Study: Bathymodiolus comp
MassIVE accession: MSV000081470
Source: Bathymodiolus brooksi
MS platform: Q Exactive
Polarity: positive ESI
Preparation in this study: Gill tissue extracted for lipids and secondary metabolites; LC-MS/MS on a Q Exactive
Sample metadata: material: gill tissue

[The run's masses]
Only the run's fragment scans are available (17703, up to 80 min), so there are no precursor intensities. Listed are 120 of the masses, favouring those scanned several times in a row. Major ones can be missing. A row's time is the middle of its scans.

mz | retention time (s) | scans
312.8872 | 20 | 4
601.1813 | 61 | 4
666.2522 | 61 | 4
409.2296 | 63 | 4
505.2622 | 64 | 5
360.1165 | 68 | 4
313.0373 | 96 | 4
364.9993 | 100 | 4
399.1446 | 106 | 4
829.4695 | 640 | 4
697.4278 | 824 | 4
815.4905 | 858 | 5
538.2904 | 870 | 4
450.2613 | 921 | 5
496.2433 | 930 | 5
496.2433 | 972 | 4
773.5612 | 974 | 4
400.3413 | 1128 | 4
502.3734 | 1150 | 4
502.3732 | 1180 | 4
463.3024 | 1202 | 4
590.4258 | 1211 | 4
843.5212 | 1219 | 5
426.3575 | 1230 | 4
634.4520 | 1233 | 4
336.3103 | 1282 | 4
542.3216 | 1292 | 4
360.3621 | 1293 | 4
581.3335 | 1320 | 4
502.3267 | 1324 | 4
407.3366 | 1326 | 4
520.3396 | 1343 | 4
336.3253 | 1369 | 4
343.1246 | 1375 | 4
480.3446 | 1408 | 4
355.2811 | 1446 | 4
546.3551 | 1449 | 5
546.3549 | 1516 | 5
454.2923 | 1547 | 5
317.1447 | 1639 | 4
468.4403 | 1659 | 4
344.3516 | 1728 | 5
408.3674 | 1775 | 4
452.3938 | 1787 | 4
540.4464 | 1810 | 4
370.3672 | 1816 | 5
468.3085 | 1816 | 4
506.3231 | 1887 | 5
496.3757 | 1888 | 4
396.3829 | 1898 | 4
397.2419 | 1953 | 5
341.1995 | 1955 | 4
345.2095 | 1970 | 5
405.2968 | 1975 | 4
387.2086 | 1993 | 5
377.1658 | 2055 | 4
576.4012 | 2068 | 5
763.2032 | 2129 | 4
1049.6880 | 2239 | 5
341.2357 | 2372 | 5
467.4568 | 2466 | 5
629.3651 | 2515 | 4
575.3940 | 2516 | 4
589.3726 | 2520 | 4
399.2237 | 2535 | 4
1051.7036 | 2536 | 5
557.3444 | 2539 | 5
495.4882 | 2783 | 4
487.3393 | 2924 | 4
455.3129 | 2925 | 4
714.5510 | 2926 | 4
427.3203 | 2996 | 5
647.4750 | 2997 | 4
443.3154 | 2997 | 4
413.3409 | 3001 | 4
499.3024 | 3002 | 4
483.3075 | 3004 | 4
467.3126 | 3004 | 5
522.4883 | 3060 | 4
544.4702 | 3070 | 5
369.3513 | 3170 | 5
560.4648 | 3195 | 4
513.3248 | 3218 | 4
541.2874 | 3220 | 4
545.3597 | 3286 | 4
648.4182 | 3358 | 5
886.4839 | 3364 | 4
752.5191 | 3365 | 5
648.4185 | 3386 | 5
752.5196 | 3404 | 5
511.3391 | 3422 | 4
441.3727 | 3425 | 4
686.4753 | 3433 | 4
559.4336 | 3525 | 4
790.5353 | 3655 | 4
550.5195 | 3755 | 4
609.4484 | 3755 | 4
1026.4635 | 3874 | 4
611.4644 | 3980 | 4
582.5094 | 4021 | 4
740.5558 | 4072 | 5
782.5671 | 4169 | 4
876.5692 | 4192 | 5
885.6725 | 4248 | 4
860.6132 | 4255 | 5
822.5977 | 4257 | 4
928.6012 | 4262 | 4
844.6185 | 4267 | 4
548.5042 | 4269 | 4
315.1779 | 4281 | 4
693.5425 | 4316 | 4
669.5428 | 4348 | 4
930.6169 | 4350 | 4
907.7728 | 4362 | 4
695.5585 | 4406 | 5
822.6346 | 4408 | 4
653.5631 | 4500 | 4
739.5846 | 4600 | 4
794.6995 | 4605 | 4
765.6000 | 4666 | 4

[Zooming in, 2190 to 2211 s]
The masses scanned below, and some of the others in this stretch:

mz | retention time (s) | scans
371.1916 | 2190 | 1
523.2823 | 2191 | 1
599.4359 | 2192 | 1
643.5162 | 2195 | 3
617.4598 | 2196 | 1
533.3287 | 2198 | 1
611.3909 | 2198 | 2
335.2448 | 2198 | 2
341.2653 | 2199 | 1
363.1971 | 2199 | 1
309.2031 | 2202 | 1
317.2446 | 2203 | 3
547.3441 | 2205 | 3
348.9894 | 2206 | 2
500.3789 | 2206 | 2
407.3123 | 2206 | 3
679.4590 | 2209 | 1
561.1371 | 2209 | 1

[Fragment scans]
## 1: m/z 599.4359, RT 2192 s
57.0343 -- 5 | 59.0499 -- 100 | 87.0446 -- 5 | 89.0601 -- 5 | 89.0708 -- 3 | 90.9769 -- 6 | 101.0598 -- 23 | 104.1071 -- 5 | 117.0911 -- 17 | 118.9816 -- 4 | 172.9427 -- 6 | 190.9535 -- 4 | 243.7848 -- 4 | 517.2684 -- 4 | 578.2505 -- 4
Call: [M+H]+ of C30H62O11; a weak lead is CC(O)COC(C)COC(C)COC(C)COC(C)COCC(C)OCC(C)OCC(C)OCC(C)OCC(C)O or something close to it. Estimated probability 0.52. Class: Organooxygen compounds.
Fragment ions:
  57.0343: C3H5O+
  59.0499: C3H7O+
  87.0446: C4H7O2+
  89.0601: C4H9O2+
  101.0598: C5H9O2+
  117.0911: C6H13O2+

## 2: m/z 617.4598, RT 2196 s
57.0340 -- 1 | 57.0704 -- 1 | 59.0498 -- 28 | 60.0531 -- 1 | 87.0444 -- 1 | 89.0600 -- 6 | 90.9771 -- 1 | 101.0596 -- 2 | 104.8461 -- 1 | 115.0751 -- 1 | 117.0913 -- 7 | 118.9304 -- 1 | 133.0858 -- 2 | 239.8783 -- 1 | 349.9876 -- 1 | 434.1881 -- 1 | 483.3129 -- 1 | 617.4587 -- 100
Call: Fragments with one fitting formula: 133.0858 C6H13O3+, 117.0913 C6H13O2+, 101.0596 C5H9O2+, 89.0600 C4H9O2+, 59.0498 C3H7O+. Formula candidates: C32H66NaO9+, score 0.43; C34H65O9+, score 0.09.

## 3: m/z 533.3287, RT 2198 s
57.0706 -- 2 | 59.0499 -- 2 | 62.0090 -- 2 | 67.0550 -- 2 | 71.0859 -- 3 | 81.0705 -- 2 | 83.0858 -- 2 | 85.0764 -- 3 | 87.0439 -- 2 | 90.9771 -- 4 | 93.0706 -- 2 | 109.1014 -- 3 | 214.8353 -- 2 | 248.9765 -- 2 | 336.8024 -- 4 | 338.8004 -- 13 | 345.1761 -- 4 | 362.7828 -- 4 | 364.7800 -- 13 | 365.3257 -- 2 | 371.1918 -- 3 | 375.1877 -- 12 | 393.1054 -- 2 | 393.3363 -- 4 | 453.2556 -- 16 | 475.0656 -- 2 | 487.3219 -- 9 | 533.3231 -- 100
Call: Fragments with one fitting formula: 109.1014 C8H13+, 93.0706 C7H9+, 87.0439 C4H7O2+, 85.0764 C4H9N2+, 83.0858 C6H11+, 81.0705 C6H9+, 71.0859 C5H11+, 57.0706 C4H9+.

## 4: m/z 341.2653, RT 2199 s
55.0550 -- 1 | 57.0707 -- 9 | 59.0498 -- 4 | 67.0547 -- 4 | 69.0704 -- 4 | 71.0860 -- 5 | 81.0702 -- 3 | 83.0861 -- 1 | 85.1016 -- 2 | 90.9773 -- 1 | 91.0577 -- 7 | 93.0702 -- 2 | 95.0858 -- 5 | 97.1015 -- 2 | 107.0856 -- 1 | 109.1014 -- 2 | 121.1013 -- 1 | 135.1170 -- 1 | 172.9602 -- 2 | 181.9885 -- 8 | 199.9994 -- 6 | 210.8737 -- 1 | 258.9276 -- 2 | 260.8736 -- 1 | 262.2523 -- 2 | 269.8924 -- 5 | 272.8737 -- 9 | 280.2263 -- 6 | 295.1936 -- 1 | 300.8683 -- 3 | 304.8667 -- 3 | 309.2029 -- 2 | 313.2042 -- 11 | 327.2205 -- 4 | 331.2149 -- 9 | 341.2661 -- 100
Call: Fragments with one fitting formula: 135.1170 C10H15+, 121.1013 C9H13+, 109.1014 C8H13+, 107.0856 C8H11+, 97.1015 C7H13+, 95.0858 C7H11+, 93.0702 C7H9+, 85.1016 C6H13+, 83.0861 C6H11+, 81.0702 C6H9+, 71.0860 C5H11+, 69.0704 C5H9+, 67.0547 C5H7+, 59.0498 C3H7O+.

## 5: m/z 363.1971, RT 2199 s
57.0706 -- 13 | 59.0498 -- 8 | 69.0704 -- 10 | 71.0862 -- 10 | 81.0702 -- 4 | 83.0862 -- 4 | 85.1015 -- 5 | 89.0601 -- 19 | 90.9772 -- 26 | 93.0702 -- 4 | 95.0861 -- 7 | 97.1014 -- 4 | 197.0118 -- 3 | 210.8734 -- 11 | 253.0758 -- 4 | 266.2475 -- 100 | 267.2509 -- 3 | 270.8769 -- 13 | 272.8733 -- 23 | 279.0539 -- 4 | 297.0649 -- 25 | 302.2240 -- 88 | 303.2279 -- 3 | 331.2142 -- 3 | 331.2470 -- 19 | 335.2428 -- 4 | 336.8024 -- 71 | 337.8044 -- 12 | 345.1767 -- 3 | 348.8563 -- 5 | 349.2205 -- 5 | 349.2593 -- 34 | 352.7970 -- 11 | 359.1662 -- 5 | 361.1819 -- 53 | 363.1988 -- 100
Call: Fragments with one fitting formula: 95.0861 C7H11+, 89.0601 C4H9O2+, 71.0862 C5H11+, 69.0704 C5H9+, 59.0498 C3H7O+, 57.0706 C4H9+.

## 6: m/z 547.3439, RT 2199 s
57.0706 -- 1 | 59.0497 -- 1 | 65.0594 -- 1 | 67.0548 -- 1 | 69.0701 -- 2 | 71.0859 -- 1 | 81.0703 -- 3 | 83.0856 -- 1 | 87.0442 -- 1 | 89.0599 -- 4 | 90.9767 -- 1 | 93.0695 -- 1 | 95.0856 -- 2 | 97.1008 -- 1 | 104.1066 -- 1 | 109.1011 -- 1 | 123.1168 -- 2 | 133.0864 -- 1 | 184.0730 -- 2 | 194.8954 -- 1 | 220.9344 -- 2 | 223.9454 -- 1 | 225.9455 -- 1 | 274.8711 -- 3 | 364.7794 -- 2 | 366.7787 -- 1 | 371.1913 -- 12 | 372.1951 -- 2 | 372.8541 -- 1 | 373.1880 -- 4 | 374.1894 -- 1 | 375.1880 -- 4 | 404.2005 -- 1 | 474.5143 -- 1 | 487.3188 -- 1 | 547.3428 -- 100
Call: Fragments with one fitting formula: 133.0864 C6H13O3+, 123.1168 C9H15+, 109.1011 C8H13+, 95.0856 C7H11+, 89.0599 C4H9O2+, 87.0442 C4H7O2+, 83.0856 C6H11+, 81.0703 C6H9+, 71.0859 C5H11+, 69.0701 C5H9+, 67.0548 C5H7+, 59.0497 C3H7O+.

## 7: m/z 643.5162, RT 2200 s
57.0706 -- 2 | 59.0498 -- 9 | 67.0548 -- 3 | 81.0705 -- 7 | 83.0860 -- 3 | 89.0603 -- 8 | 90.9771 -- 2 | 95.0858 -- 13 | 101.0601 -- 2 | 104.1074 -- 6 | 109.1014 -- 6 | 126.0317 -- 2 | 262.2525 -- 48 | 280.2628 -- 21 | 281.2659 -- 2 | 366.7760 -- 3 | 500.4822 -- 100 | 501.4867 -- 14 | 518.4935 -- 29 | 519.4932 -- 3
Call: [M+H]+ of C36H71N2O5P; a weak lead is CCCCCCCCCC=CCCC=CC(O)C(COP(=O)(O)CCN)NC(=O)CCCCCCCCCCCCCCC or something close to it. Estimated probability 0.52. Class: Sphingolipids.
Fragment ions:
  59.0498: C3H7O+
  81.0705: C6H9+
  95.0858: C7H11+
  104.1074: C5H14NO+
  109.1014: C8H13+
  500.4822: C34H62NO+
  518.4935: C34H64NO2+
Candidates for C36H71N2O5P [M+H]+, with the chance of each:
  CCCCCCCCCC=CCCC=CC(O)C(COP(=O)(O)CCN)NC(=O)CCCCCCCCCCCCCCC 38%
  something else 62%

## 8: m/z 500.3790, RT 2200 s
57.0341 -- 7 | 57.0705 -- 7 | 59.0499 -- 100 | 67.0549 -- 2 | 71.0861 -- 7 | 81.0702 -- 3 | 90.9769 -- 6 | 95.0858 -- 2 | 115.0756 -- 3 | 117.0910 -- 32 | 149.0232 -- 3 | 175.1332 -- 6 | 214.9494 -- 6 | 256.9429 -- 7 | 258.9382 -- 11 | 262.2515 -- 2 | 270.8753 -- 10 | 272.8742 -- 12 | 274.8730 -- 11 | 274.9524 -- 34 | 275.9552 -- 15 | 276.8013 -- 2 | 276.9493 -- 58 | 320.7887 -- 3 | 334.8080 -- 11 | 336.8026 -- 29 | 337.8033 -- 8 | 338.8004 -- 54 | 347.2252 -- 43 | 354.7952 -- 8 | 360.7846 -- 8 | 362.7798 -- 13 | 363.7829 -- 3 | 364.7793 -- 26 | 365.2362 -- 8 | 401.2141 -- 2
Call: Likely PPG (8), CC(O)COC(C)COC(C)COC(C)COC(C)COC(C)COC(C)COC(C)CO (C24H50O9, [M+NH4]+). Some main peaks are unassigned, so the spectrum may be mixed.

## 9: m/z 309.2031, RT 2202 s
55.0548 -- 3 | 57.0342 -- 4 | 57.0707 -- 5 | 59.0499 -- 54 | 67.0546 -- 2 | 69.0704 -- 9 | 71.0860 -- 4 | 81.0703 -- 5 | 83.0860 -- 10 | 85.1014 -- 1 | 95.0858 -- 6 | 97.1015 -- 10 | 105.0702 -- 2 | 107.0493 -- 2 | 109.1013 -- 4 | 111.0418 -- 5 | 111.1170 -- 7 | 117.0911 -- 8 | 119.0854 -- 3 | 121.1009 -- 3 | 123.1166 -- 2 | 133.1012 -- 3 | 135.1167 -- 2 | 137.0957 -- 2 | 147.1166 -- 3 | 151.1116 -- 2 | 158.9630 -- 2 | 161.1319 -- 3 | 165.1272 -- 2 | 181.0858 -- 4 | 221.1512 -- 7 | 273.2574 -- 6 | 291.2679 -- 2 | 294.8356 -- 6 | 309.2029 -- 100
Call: Ion formula probably C16H30NaO4+. Estimated probability 0.64.
Fragment ions:
  55.0548: C4H7+
  57.0342: C3H5O+
  57.0707: C4H9+
  59.0499: C3H7O+
  67.0546: C5H7+
  69.0704: C5H9+
  71.0860: C5H11+
  81.0703: C6H9+
  83.0860: C6H11+
  95.0858: C7H11+
  97.1015: C7H13+
  107.0493: C7H7O+
  109.1013: C8H13+
  111.0418: C4H8NaO2+
  111.1170: C8H15+
  117.0911: C6H13O2+
  119.0854: C9H11+
  121.1009: C9H13+
  133.1012: C10H13+
  135.1167: C10H15+
  147.1166: C11H15+
  151.1116: C10H15O+
  161.1319: C12H17+
  221.1512: C12H22NaO2+ (C4H8O2 lost)
  309.2029: precursor
Candidates for C16H30O4 [M+Na]+, with the chance of each:
  3-butanoyloxydodecanoic acid, CCCCCCCCCC(CC(=O)O)OC(=O)CCC 20%
  something else 80%

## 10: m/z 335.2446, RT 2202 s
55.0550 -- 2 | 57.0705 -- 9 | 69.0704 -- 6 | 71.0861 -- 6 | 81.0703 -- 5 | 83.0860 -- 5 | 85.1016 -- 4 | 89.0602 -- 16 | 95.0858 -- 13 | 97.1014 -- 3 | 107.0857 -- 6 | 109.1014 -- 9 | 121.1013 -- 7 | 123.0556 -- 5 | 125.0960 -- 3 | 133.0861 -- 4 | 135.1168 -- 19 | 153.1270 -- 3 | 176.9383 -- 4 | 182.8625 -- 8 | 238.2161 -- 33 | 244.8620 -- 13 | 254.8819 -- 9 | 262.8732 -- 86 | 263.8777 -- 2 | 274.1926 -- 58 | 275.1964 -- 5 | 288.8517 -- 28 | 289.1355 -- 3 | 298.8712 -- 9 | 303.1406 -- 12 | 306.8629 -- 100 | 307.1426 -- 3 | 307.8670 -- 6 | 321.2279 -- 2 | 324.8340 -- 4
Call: Fragments with one fitting formula: 135.1168 C10H15+, 123.0556 C6H7N2O+, 121.1013 C9H13+, 109.1014 C8H13+, 107.0857 C8H11+, 95.0858 C7H11+, 89.0602 C4H9O2+, 71.0861 C5H11+, 69.0704 C5H9+, 57.0705 C4H9+.

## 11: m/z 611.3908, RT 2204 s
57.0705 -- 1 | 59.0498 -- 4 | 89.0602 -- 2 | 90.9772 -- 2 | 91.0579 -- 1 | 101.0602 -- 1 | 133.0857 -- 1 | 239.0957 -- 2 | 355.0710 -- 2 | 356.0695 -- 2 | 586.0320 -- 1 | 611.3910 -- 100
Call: Fragments with one fitting formula: 101.0602 C5H9O2+, 89.0602 C4H9O2+, 59.0498 C3H7O+, 57.0705 C4H9+.

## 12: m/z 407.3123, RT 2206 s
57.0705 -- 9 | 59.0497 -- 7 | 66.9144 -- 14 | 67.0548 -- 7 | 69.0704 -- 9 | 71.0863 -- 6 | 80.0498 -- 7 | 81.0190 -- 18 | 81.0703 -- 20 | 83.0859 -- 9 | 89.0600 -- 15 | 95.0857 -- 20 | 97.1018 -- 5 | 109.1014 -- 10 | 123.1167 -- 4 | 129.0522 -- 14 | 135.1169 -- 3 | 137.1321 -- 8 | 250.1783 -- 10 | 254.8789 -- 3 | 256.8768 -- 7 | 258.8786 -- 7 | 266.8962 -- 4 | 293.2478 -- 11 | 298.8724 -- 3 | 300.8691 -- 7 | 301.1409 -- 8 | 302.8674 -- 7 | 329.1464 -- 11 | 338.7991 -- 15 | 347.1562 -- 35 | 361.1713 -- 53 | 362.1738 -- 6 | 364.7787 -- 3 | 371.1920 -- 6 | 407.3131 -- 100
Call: Ion formula probably C23H44NaO4+.

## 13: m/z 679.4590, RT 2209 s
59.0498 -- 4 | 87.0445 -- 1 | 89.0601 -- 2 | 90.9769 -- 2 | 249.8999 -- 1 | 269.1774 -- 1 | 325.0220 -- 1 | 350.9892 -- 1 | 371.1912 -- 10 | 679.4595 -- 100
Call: Tentatively PPG (11), CC(O)COC(C)COC(C)COC(C)COC(C)COC(C)COC(C)COC(C)COC(C)COC(C)COC(C)CO (C33H68O12, [M+Na]+). Another ion of the same compound would help confirm this. Estimated probability 0.61.
Fragment ions:
  59.0498: C3H7O+
  87.0445: C4H7O2+
  89.0601: C4H9O2+
  371.1912: C15H31O10+
  679.4595: precursor

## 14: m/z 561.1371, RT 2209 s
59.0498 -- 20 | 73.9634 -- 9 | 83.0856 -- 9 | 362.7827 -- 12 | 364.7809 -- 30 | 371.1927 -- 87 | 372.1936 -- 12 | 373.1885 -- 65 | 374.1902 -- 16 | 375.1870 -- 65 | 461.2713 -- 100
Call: Fragments with one fitting formula: 83.0856 C6H11+, 59.0498 C3H7O+.

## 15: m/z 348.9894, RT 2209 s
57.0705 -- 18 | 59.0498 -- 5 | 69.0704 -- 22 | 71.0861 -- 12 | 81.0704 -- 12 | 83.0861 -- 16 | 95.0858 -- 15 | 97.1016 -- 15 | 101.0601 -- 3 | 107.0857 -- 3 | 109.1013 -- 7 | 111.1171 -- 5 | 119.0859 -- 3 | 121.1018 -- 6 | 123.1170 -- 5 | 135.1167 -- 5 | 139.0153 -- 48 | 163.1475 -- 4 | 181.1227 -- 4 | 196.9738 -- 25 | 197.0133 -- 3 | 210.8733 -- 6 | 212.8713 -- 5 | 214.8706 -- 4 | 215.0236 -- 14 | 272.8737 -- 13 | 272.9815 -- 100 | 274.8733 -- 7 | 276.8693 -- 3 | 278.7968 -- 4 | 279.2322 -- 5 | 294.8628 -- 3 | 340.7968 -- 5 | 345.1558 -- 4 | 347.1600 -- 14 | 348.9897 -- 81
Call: Composition C9H18Cl3NaO4P+; not identified further.

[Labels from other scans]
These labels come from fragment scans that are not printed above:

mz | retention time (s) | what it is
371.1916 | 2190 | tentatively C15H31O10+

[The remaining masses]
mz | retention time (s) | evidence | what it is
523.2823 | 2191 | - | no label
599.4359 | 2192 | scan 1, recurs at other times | tentatively CC(O)COC(C)COC(C)COC(C)COC(C)COCC(C)OCC(C)OCC(C)OCC(C)OCC(C)O or an isomer, C30H62O11 [M+H]+, usually a lab contaminant (perhaps background, or a peak's tail)
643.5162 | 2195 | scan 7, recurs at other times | tentatively CCCCCCCCCC=CCCC=CC(O)C(COP(=O)(O)CCN)NC(=O)CCCCCCCCCCCCCCC or an isomer, C36H71N2O5P [M+H]+ (perhaps background, or a peak's tail)
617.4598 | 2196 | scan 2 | no label
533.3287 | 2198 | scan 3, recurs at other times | no label (perhaps background, or a peak's tail)
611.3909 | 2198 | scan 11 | no label
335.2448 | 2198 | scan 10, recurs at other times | no label (perhaps background, or a peak's tail)
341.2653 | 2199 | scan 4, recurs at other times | no label (perhaps background, or a peak's tail)
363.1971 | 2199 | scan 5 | no label
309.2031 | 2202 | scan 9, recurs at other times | tentatively C16H30NaO4+ (perhaps background, or a peak's tail)
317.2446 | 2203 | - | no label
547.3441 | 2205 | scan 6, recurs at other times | no label (perhaps background, or a peak's tail)
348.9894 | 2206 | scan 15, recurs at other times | probably C9H18Cl3NaO4P+ (perhaps background, or a peak's tail)
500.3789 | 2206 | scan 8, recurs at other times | likely PPG (8), C24H50O9 [M+NH4]+ (the spectrum may be mixed), usually a lab contaminant (perhaps background, or a peak's tail)
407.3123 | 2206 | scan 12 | tentatively C23H44NaO4+
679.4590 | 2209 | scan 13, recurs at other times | tentatively PPG (11), C33H68O12 [M+Na]+, usually a lab contaminant (perhaps background, or a peak's tail)
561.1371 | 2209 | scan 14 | no label